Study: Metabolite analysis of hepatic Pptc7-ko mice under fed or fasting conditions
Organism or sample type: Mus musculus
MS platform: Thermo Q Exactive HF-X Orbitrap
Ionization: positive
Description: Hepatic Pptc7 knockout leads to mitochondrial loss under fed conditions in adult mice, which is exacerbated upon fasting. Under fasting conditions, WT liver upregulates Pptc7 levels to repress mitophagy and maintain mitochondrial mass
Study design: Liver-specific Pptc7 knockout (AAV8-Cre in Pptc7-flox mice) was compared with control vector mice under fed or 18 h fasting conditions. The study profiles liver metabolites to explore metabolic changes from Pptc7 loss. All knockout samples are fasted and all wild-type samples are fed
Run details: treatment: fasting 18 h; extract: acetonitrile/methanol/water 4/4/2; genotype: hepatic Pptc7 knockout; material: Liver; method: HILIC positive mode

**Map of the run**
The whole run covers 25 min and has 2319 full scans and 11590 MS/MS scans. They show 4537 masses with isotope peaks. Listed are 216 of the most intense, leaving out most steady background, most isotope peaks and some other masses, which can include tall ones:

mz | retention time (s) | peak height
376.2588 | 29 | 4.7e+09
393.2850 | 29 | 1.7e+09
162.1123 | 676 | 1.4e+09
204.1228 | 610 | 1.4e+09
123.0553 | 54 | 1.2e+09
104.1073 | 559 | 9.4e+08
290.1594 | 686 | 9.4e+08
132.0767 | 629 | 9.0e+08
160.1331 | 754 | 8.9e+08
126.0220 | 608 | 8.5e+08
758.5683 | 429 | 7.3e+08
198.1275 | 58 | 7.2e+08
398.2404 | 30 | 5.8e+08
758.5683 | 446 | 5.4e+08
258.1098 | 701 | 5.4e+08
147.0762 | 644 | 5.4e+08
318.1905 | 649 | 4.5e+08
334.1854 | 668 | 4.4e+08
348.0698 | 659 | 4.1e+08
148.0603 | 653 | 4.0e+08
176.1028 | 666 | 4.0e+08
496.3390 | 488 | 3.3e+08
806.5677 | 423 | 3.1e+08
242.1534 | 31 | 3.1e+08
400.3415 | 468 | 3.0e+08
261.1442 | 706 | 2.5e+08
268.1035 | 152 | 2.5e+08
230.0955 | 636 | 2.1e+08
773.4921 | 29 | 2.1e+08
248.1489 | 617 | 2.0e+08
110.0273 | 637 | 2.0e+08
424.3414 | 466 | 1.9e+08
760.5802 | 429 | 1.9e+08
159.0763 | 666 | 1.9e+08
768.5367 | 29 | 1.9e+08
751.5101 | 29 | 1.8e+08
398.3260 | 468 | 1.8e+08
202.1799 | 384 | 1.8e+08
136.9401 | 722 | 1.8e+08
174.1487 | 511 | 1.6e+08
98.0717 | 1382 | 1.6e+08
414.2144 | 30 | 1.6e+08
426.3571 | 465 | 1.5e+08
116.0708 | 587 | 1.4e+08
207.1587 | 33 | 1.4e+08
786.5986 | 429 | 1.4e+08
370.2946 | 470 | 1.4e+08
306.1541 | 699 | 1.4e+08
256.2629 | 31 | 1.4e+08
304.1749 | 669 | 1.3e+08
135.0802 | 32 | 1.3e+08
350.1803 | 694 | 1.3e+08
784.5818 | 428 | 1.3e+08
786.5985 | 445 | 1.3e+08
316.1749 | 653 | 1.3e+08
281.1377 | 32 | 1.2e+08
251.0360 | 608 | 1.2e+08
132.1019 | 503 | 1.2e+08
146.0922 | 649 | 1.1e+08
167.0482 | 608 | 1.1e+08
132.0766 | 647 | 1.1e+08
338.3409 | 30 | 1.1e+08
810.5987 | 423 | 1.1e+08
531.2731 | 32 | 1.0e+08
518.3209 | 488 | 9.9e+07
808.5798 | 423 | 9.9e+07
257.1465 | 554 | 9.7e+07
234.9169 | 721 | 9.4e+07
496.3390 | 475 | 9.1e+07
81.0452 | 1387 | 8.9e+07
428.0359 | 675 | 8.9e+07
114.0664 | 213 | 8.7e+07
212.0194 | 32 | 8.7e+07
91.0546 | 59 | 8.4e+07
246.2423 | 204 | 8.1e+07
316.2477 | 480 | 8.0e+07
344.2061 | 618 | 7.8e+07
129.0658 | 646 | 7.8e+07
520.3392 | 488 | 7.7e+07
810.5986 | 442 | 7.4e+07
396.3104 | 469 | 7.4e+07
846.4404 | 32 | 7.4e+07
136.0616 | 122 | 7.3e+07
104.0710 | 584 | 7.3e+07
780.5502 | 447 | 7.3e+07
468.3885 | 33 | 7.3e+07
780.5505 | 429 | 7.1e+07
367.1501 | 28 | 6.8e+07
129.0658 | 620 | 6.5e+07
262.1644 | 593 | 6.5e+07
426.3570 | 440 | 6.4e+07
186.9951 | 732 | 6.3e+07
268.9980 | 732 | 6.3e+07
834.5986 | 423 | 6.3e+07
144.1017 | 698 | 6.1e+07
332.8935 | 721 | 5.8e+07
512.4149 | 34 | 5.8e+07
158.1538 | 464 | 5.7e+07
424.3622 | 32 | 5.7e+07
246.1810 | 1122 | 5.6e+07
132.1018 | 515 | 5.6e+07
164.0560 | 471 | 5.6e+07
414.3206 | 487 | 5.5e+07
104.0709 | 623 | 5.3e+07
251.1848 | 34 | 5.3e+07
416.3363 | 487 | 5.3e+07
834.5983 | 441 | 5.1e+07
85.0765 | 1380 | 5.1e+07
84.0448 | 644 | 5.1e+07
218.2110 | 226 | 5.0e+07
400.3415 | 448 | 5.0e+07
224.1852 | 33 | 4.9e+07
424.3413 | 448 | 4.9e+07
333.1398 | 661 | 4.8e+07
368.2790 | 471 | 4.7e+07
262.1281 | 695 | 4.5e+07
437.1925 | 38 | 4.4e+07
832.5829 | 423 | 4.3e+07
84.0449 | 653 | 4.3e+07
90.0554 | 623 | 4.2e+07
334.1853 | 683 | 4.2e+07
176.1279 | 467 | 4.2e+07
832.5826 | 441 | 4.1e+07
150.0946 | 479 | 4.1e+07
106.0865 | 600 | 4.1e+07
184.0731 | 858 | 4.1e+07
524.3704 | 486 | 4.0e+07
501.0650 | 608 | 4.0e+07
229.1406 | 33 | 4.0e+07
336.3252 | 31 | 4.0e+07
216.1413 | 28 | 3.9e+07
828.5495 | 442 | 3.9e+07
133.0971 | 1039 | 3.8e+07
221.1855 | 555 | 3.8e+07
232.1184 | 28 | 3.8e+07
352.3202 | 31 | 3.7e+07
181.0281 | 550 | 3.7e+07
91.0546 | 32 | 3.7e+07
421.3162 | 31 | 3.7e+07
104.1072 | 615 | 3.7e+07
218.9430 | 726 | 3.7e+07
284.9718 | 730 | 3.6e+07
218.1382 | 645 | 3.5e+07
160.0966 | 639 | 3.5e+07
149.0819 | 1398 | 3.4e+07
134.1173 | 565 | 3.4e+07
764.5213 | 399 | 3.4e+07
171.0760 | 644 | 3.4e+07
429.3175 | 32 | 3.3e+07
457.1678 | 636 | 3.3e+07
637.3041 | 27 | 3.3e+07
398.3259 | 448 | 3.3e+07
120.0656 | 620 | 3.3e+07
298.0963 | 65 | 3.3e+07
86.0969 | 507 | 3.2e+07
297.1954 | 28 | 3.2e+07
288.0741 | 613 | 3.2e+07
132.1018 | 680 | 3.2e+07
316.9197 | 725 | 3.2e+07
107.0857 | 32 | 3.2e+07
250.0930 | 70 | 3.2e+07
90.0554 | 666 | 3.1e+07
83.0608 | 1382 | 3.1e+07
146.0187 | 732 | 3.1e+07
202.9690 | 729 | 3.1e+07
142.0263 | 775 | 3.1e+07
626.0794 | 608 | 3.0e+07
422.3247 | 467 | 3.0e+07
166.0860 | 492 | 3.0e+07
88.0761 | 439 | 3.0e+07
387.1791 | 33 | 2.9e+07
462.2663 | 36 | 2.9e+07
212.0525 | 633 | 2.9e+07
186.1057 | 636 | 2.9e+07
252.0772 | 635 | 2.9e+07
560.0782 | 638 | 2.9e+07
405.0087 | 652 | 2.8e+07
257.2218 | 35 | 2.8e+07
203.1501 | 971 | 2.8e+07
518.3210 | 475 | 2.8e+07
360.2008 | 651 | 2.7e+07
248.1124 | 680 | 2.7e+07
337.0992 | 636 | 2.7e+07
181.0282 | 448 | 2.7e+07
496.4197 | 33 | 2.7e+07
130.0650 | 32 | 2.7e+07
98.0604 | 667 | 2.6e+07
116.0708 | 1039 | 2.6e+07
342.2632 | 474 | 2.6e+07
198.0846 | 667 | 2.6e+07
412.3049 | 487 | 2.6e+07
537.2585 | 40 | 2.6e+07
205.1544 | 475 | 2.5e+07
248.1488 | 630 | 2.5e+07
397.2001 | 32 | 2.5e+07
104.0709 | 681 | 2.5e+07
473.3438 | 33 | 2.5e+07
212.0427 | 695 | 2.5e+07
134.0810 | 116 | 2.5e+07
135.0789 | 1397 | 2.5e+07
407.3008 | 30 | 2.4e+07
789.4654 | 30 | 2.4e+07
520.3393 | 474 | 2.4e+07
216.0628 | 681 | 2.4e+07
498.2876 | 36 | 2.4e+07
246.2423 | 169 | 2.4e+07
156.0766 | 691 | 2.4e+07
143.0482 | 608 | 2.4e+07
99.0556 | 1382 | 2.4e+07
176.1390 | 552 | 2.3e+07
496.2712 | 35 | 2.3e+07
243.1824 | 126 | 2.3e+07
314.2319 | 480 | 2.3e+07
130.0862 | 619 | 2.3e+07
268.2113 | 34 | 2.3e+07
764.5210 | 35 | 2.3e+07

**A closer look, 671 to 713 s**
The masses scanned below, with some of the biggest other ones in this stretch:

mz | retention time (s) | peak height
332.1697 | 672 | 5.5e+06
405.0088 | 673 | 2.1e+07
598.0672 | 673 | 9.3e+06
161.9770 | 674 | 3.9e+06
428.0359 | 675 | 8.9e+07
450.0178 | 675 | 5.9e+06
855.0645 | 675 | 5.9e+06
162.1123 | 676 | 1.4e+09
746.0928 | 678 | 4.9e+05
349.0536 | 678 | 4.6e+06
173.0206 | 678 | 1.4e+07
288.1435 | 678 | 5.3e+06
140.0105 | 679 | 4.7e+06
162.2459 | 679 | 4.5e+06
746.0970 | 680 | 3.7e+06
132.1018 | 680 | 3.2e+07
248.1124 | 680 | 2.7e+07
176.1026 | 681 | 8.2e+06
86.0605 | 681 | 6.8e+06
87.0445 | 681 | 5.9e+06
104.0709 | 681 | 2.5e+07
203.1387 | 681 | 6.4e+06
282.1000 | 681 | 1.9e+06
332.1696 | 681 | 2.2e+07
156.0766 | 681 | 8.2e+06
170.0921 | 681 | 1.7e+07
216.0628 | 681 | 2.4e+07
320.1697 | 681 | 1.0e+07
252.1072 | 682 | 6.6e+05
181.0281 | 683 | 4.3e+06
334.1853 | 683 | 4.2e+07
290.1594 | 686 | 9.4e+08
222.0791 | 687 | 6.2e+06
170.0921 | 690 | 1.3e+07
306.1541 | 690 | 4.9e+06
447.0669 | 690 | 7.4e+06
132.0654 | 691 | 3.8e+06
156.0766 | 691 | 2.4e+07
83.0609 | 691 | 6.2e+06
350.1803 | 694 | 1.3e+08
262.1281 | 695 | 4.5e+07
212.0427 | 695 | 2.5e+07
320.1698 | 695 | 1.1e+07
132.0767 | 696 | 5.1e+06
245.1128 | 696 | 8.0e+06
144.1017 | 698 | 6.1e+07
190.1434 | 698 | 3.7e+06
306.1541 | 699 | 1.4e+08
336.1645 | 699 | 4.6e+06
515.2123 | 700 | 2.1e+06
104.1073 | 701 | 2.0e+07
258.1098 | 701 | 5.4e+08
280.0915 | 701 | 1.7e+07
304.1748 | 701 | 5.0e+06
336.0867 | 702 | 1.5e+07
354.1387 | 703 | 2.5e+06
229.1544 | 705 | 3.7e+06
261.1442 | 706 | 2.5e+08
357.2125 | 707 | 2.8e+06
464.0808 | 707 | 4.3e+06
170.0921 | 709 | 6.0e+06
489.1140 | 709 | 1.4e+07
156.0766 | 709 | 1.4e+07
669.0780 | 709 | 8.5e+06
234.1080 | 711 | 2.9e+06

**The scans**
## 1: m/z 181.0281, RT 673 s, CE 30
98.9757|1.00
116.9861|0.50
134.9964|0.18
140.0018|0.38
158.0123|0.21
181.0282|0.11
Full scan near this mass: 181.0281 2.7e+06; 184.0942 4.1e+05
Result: Likely calcium adduct ion: CaC6H9N2O2+. Confidence 0.89.

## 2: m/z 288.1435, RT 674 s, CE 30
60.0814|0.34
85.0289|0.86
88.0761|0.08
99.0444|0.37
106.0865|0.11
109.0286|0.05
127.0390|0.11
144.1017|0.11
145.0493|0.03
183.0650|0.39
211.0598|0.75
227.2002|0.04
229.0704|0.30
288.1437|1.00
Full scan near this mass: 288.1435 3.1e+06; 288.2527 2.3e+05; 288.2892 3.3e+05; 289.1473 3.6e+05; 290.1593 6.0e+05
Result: A weak lead: CAR 6:2;O2, C13H21NO6, [M+H]+. Confidence 0.67.
Fragment ions:
- 288.1437: precursor
- 229.0704: C10H13O6+ (loss of C3H9N)
- 211.0598: C10H11O5+
- 183.0650: C9H11O4+
- 144.1017: C7H14NO2+
- 127.0390: C6H7O3+
- 109.0286: C6H5O2+
- 106.0865: C4H12NO2+
- 99.0444: C5H7O2+
- 88.0761: C4H10NO+
- 85.0289: C4H5O2+
- 60.0814: C3H10N+

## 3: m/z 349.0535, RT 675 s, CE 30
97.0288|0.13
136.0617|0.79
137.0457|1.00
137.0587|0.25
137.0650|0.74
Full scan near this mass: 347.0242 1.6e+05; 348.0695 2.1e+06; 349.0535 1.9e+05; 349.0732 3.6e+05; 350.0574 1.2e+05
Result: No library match. No formula scored well. Low-mass fragments fit 137.0457 C5H5N4O+, 136.0617 C5H6N5+, 97.0288 C5H5O2+. Possible markers: 136.0617 (protonated adenine). The spectrum may be mixed.

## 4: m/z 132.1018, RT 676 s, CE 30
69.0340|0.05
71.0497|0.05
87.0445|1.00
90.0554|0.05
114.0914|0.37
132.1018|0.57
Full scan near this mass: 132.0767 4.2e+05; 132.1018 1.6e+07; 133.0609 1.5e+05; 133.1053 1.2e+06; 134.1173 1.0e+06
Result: [M+H]+ of C6H13NO2; a weak lead is 4-(dimethylamino)butanoic acid, CN(C)CCCC(=O)O or something close to it. Confidence 0.50.
Fragment ions:
- 132.1018: precursor
- 114.0914: C6H12NO+ (loss of H2O)
- 90.0554: C3H8NO2+ (loss of C3H6)
- 87.0445: C4H7O2+ (loss of C2H7N)
- 71.0497: C4H7O+ (loss of C2H7NO)
- 69.0340: C4H5O+

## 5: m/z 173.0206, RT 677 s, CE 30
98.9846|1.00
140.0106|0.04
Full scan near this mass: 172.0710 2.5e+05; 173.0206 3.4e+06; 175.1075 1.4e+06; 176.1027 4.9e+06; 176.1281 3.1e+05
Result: Composition C3H10O6P+; not identified further. May be an in-source fragment. Confidence 1.00.
Fragment ions:
- 98.9846: H4O4P+ (loss of C3H6O2)

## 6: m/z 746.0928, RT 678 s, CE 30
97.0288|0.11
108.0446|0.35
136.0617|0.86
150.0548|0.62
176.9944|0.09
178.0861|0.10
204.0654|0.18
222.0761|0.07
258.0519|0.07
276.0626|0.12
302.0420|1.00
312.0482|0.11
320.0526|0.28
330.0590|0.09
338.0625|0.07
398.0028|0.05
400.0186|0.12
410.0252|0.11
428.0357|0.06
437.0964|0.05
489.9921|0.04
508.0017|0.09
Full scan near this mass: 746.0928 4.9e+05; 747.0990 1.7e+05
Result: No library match. No formula scored well. Low-mass fragments fit 150.0548 C8H8NO2+, 136.0617 C5H6N5+, 108.0446 C6H6NO+, 97.0288 C5H5O2+. Possible markers: 136.0617 (protonated adenine).

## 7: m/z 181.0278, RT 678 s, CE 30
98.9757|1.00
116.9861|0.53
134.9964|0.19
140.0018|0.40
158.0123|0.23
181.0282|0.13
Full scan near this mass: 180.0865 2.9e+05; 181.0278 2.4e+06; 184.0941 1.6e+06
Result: Likely calcium adduct ion: CaC6H9N2O2+. Confidence 0.89.

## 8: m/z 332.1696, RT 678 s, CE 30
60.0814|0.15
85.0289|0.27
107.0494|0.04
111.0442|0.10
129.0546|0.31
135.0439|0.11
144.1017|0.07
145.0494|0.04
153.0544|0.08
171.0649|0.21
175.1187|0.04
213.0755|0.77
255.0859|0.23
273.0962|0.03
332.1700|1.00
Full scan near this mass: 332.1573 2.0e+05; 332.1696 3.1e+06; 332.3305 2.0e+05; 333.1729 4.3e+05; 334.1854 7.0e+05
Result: Likely the lipid CAR 8:2;O3 (C15H25NO7, [M+H]+). Confidence 0.75.
Fragment ions:
- 332.1700: precursor
- 273.0962: C12H17O7+ (loss of C3H9N)
- 255.0859: C12H15O6+
- 213.0755: C10H13O5+
- 171.0649: C8H11O4+
- 153.0544: C8H9O3+
- 145.0494: C6H9O4+
- 144.1017: C7H14NO2+
- 135.0439: C8H7O2+
- 129.0546: C6H9O3+
- 111.0442: C6H7O2+
- 107.0494: C7H7O+
- 85.0289: C4H5O2+
- 60.0814: C3H10N+

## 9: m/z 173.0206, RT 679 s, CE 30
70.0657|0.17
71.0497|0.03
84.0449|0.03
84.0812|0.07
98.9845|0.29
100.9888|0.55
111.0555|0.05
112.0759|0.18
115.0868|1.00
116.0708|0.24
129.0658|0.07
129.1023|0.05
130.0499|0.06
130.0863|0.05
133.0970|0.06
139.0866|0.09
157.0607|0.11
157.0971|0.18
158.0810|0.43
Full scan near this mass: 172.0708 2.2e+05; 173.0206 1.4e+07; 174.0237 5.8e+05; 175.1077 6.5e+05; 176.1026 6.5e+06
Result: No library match. No formula scored well.

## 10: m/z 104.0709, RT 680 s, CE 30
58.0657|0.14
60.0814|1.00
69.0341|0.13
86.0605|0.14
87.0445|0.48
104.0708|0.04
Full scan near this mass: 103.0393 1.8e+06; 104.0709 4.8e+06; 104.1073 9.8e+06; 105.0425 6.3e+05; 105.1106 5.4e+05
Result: C4H10NO2+; most likely C4H9NO2 as [M+H]+. No structure assigned. Confidence 0.70. The spectrum may be mixed.
Fragment ions:
- 104.0708: precursor
- 87.0445: C4H7O2+ (loss of NH3)
- 86.0605: C4H8NO+ (loss of H2O)
- 69.0341: C4H5O+ (loss of H2O + NH3)
- 60.0814: C3H10N+ (loss of CO2)
- 58.0657: C3H8N+ (loss of CH2O2)

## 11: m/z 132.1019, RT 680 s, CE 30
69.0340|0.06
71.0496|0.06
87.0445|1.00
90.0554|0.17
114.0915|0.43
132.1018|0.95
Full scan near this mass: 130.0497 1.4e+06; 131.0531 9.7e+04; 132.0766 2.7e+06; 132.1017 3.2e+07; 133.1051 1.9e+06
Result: [M+H]+ of C6H13NO2; a weak lead is 4-(dimethylamino)butanoic acid, CN(C)CCCC(=O)O or something close to it. Confidence 0.50.
Fragment ions:
- 132.1018: precursor
- 114.0915: C6H12NO+ (loss of H2O)
- 90.0554: C3H8NO2+ (loss of C3H6)
- 87.0445: C4H7O2+ (loss of C2H7N)
- 71.0496: C4H7O+ (loss of C2H7NO)
- 69.0340: C4H5O+

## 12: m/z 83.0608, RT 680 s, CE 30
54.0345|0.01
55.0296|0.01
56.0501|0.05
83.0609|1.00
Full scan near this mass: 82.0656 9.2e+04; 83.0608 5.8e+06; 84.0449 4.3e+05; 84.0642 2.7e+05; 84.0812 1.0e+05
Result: Best ion formula, uncertain: C4H7N2+. Confidence 0.83. Likely class: Azoles.
Possible structures for C4H6N2 [M+H]+ (probability):
- 32% Fomepizole, Cc1cn[nH]c1
- 12% 4-methylimidazole, Cc1cnc[nH]1
- 4% 1-Methylimidazole, Cn1ccnc1
- 4% 2-Methylimidazole, Cc1ncc[nH]1
- 48% other
Fragment ions:
- 83.0609: precursor
- 56.0501: C3H6N+ (loss of HCN)
- 55.0296: C2H3N2+ (loss of C2H4)
- 54.0345: C3H4N+ (loss of CH3N)

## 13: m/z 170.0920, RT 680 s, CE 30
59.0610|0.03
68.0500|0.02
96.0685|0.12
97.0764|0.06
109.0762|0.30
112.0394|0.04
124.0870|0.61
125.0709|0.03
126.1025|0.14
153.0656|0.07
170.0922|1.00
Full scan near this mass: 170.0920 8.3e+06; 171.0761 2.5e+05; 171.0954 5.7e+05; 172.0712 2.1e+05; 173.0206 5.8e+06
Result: [M+H]+ of 3-methylhistidine (C7H11N3O2); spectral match. c1ncn(C)c1CC(N)C(=O)O. (Carboxylic acids and derivatives).
Fragment ions:
- 170.0922: precursor
- 153.0656: C7H9N2O2+ (loss of NH3)
- 126.1025: C6H12N3+ (loss of CO2)
- 125.0709: C6H9N2O+ (loss of CH3NO)
- 124.0870: C6H10N3+ (loss of CH2O2)
- 112.0394: C5H6NO2+ (loss of C2H6N2)
- 109.0762: C6H9N2+ (loss of CH3NO2)
- 97.0764: C5H9N2+ from *Cc1cncn1C
- 68.0500: C4H6N+
- 59.0610: C2H7N2+

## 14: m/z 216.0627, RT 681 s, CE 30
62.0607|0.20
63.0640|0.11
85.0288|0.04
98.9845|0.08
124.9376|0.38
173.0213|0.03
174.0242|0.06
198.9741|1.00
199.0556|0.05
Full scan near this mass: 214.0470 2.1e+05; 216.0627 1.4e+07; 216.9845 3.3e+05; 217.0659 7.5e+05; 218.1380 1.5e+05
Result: Composition C5H15NO6P+; not identified further. Some main peaks are unassigned, so the spectrum may be mixed.

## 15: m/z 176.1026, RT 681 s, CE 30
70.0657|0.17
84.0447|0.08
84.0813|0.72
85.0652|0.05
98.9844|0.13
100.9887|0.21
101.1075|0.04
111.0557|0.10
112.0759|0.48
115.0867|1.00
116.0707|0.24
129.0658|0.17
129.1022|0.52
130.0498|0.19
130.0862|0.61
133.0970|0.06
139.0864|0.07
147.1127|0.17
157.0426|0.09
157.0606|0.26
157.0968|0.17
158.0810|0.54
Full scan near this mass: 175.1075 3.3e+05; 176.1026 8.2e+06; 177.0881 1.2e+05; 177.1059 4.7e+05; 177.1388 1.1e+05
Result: C6H14N3O3+; most likely C6H13N3O3 as [M+H]+. No structure assigned.

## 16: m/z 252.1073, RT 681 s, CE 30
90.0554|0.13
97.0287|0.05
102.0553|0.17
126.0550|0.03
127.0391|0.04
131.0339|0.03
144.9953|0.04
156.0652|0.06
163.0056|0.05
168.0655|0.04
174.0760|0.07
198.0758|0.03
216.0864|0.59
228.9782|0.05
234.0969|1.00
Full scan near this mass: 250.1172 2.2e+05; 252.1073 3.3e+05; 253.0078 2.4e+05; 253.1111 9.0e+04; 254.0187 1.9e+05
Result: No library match. No formula scored well. Precursor loses H2O to 234.0969, 2 H2O to 216.0864, C6H10O5 to 90.0554. Low-mass fragments fit 174.0760 C7H12NO4+, 102.0553 C4H8NO2+, 97.0287 C5H5O2+, 90.0554 C3H8NO2+.

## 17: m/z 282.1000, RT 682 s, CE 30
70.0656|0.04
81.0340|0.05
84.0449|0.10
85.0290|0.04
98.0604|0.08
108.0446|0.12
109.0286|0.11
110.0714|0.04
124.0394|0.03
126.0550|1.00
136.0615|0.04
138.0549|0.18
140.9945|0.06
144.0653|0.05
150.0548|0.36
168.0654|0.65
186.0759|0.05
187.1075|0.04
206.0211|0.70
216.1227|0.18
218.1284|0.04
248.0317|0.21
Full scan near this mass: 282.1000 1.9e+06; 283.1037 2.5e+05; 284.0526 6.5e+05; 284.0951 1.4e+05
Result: Best ion formula, uncertain: C10H20NO6S+. Confidence 0.50.
Possible structures for C10H19NO6S [M+H]+ (probability):
- 34% CC(=O)NC1C(OCCS)OC(CO)C(O)C1O
- 66% other
Fragment ions:
- 216.1227: C10H18NO4+ (loss of H2O2S)
- 186.0759: C8H12NO4+
- 168.0654: C8H10NO3+
- 150.0548: C8H8NO2+
- 144.0653: C6H10NO3+
- 138.0549: C7H8NO2+
- 126.0550: C6H8NO2+
- 109.0286: C6H5O2+
- 108.0446: C6H6NO+
- 98.0604: C5H8NO+
- 84.0449: C4H6NO+
- 81.0340: C5H5O+

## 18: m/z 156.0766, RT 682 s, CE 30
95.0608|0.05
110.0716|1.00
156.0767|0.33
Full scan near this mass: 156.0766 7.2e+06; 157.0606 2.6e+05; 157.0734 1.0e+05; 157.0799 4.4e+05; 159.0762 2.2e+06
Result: [M+H]+ of C6H9N3O2; a weak lead is histidine, NC(Cc1c[nH]cn1)C(=O)O or something close to it. Confidence 0.56. Likely class: Carboxylic acids and derivatives.
Possible structures for C6H9N3O2 [M+H]+ (probability):
- 47% histidine, NC(Cc1c[nH]cn1)C(=O)O
- 53% other
Fragment ions:
- 156.0767: precursor
- 110.0716: C5H8N3+ (loss of CH2O2)
- 95.0608: C5H7N2+ (loss of CH3NO2)

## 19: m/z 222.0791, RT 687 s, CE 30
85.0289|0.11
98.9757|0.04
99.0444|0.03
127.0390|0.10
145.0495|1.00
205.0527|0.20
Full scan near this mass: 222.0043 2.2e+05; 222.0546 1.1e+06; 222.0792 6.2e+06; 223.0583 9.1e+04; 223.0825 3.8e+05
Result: C8H16NO4S+ fits the precursor's mass; [M+H]+ of C8H15NO4S. Structure not assigned.
Fragment ions:
- 205.0527: C8H13O4S+ (loss of NH3)
- 145.0495: C6H9O4+ (loss of C2H7NS)
- 127.0390: C6H7O3+
- 85.0289: C4H5O2+

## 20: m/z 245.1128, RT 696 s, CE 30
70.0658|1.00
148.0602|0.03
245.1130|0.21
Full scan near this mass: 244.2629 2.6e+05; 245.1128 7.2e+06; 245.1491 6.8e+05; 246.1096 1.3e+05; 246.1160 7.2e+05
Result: C10H17N2O5+; most likely C10H16N2O5 as [M+H]+. No structure assigned. Confidence 1.00.
Possible structures for C10H16N2O5 [M+H]+ (probability):
- 46% Prolylglutamic acid, O=C(O)CCC(NC(=O)C1CCCN1)C(=O)O
- 54% other
Fragment ions:
- 245.1130: precursor
- 70.0658: C4H8N+

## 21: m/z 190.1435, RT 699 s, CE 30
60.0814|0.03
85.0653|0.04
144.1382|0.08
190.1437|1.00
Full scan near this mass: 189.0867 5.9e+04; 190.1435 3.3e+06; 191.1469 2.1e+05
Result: Composition C9H20NO3+; not identified further. Confidence 1.00.
Fragment ions:
- 190.1437: precursor
- 144.1382: C8H18NO+ (loss of CH2O2)
- 85.0653: C5H9O+
- 60.0814: C3H10N+

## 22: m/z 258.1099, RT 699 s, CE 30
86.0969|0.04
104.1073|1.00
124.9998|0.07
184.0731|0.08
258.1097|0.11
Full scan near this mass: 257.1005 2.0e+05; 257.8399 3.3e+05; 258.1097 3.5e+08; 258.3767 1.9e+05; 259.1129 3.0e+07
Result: Putatively Glycero-3-phosphocholine (C8H20NO6P, [M+H]+): C[N+](C)(C)CCOP(=O)([O-])OCC(O)CO. (Lipids and lipid-like molecules / Glycerophospholipids).
Fragment ions:
- 258.1097: precursor
- 184.0731: C5H15NO4P+ (loss of C3H6O2)
- 124.9998: C2H6O4P+
- 104.1073: C5H14NO+
- 86.0969: C5H12N+

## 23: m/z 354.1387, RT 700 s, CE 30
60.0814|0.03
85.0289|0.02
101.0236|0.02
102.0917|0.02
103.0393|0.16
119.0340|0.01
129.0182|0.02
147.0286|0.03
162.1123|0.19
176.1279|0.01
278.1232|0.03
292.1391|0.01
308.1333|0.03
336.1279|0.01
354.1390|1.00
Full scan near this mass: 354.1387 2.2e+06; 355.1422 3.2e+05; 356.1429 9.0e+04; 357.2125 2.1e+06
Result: C13H24NO10+; most likely C13H23NO10 as [M+H]+. No structure assigned. Confidence 0.95.
Possible structures for C13H23NO10 [M+H]+ (probability):
- 17% C[N+](C)(C)CC(CC(=O)[O-])OC(=O)C(O)C(O)C(O)C(O)C(=O)O (in silico)
- 83% other
Fragment ions:
- 354.1390: precursor
- 308.1333: C12H22NO8+ (loss of CH2O2)
- 292.1391: C12H22NO7+ (loss of CH2O3)
- 278.1232: C11H20NO7+ (loss of C2H4O3)
- 162.1123: C7H16NO3+
- 147.0286: C5H7O5+
- 129.0182: C5H5O4+
- 119.0340: C4H7O4+
- 103.0393: C4H7O3+
- 102.0917: C5H12NO+
- 101.0236: C4H5O3+
- 85.0289: C4H5O2+
- 60.0814: C3H10N+

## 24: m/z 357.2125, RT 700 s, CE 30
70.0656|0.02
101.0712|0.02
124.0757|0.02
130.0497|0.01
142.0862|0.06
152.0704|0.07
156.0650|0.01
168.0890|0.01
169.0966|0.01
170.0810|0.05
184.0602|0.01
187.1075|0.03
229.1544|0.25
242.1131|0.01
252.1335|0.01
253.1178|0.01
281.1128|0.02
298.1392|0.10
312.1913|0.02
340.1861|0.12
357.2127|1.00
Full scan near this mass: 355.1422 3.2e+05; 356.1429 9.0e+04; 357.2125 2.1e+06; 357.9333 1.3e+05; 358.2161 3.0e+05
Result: Best ion formula, uncertain: C16H29N4O5+. Confidence 0.87. Likely class: Carboxylic acids and derivatives.
Fragment ions:
- 357.2127: precursor
- 340.1861: C16H26N3O5+ (loss of NH3)
- 312.1913: C15H26N3O4+ (loss of CH3NO)
- 298.1392: C13H20N3O5+ (loss of C3H9N)
- 252.1335: C12H18N3O3+
- 242.1131: C10H16N3O4+
- 229.1544: C11H21N2O3+
- 187.1075: C8H15N2O3+
- 184.0602: C8H10NO4+
- 170.0810: C8H12NO3+
- 169.0966: C8H13N2O2+
- 152.0704: C8H10NO2+
- 142.0862: C7H12NO2+
- 124.0757: C7H10NO+
- 101.0712: C4H9N2O+
- 70.0656: C4H8N+

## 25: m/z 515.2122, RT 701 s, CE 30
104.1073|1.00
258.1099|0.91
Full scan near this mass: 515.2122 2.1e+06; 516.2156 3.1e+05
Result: Elutes with scan 22, and together they fit one molecule, C8H20NO6P, as [M+H]+ there and [2M+H]+ here. The ion is then C16H41N2O12P2+.
Fragment ions:
- 258.1099: C8H21NO6P+
- 104.1073: C5H14NO+

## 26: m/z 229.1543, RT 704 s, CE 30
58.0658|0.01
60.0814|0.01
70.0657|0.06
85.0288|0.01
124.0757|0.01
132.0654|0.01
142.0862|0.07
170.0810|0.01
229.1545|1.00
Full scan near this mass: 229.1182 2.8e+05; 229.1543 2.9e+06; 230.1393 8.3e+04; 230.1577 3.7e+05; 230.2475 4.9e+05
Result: Elutes with scan 24, which has this ion among its fragments, so it may be a piece broken off in the ion source. Going by this scan only: Composition C11H21N2O3+; not identified further. Confidence 0.99. Likely class: Carboxylic acids and derivatives.
Fragment ions:
- 229.1545: precursor
- 170.0810: C8H12NO3+ (loss of C3H9N)
- 142.0862: C7H12NO2+ (loss of C4H9NO)
- 132.0654: C5H10NO3+ (loss of C6H11N)
- 124.0757: C7H10NO+
- 85.0288: C4H5O2+
- 70.0657: C4H8N+
- 60.0814: C3H10N+
- 58.0658: C3H8N+

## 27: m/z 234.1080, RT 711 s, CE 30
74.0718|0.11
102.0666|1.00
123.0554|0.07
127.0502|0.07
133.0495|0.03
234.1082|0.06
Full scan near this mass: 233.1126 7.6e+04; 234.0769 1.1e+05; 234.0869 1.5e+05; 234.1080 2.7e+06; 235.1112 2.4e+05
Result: C8H16N3O5+; most likely C8H15N3O5 as [M+H]+. No structure assigned. Confidence 0.92.
Fragment ions:
- 234.1082: precursor
- 127.0502: C5H7N2O2+
- 123.0554: C6H7N2O+
- 102.0666: C3H8N3O+

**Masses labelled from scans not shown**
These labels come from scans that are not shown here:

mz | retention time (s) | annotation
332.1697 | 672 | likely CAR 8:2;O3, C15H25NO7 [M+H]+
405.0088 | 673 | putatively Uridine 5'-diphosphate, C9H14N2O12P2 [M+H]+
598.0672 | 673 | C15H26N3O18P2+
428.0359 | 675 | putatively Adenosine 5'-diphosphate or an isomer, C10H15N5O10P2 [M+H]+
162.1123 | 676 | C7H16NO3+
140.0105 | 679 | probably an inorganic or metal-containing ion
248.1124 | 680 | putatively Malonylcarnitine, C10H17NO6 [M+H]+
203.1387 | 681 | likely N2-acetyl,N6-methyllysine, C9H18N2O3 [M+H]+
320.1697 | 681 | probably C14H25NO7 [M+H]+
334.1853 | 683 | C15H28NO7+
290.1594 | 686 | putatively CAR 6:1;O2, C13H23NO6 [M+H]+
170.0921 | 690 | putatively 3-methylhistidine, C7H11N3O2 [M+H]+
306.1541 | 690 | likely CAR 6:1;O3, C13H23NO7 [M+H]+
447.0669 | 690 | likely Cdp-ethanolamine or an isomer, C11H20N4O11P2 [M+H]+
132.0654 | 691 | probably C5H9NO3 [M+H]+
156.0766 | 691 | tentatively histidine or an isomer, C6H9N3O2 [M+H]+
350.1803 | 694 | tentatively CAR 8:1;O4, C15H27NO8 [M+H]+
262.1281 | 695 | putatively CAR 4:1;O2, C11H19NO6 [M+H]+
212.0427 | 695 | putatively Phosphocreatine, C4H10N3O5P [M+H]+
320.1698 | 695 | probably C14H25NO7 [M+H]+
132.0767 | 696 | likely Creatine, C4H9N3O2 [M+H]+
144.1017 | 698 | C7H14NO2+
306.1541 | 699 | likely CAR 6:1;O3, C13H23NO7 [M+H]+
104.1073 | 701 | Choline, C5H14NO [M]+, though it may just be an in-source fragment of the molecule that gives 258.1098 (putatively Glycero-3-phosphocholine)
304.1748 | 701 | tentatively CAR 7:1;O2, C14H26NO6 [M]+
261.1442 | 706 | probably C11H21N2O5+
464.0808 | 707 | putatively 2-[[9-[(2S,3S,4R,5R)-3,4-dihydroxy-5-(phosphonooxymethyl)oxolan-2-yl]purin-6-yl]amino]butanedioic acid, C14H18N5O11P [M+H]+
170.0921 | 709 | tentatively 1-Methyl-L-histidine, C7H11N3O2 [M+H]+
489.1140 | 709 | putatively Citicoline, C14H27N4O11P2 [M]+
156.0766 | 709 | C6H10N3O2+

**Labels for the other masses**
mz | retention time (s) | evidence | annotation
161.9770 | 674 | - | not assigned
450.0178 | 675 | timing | probably [M+Na]+ of the molecule that gives 428.0359 (putatively Adenosine 5'-diphosphate or an isomer)
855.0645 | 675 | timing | probably [2M+H]+ of the molecule that gives 428.0359 (putatively Adenosine 5'-diphosphate or an isomer)
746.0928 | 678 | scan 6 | not assigned
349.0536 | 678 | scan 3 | not assigned
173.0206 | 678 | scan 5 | C3H10O6P+
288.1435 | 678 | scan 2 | tentatively CAR 6:2;O2, C13H21NO6 [M+H]+
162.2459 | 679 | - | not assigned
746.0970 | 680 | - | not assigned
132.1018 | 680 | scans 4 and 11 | tentatively 4-(dimethylamino)butanoic acid or an isomer, C6H13NO2 [M+H]+
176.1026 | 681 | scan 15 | probably C6H13N3O3 [M+H]+
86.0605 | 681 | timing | probably [M+H-H2O]+ of the molecule that gives 104.0709 (C4H9NO2)
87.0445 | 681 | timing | probably an in-source fragment of the molecule that gives 132.1018 (tentatively 4-(dimethylamino)butanoic acid or an isomer)
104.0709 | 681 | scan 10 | probably C4H9NO2 [M+H]+ (the spectrum may be mixed)
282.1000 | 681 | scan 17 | tentatively C10H20NO6S+
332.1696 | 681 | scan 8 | likely CAR 8:2;O3, C15H25NO7 [M+H]+
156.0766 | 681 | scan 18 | tentatively histidine or an isomer, C6H9N3O2 [M+H]+
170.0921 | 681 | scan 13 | putatively 3-methylhistidine, C7H11N3O2 [M+H]+
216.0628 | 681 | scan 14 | probably C5H15NO6P+ (the spectrum may be mixed)
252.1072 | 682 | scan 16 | not assigned
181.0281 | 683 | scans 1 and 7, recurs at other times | probably a calcium adduct ion (perhaps background, or a peak's tail)
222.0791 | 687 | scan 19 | probably C8H15NO4S [M+H]+
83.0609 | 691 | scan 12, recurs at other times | tentatively C4H7N2+ (perhaps background, or a peak's tail)
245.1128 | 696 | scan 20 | probably C10H16N2O5 [M+H]+
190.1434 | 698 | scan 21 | C9H20NO3+
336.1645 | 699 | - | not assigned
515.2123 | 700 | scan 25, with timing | probably [2M+H]+ of the molecule that gives 258.1098 (putatively Glycero-3-phosphocholine)
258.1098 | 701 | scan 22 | putatively Glycero-3-phosphocholine, C8H20NO6P [M+H]+
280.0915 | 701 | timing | probably [M+Na]+ of the molecule that gives 258.1098 (putatively Glycero-3-phosphocholine)
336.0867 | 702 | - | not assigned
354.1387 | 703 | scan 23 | probably C13H23NO10 [M+H]+
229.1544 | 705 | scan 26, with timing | C11H21N2O3+, probably an in-source fragment of the molecule that gives 357.2125 (tentatively C16H29N4O5+)
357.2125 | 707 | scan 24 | tentatively C16H29N4O5+
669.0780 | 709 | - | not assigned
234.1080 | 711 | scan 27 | probably C8H15N3O5 [M+H]+

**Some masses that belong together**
- At 675 s, 3 masses probably come from one molecule, putatively Adenosine 5'-diphosphate or an isomer (C10H15N5O10P2): 428.0359 [M+H]+, 450.0178 [M+Na]+ and 855.0645 [2M+H]+.
- At 680 s, 2 masses probably come from one molecule, tentatively 4-(dimethylamino)butanoic acid or an isomer (C6H13NO2): 132.1018 [M+H]+ and 87.0445 fragment.
- At 681 s, 2 masses probably come from one molecule, C4H9NO2: 104.0709 [M+H]+ and 86.0605 [M+H-H2O]+.
- At 701 s, 3 masses probably come from one molecule, putatively Glycero-3-phosphocholine (C8H20NO6P): 258.1098 [M+H]+, 280.0915 [M+Na]+ and 515.2123 [2M+H]+.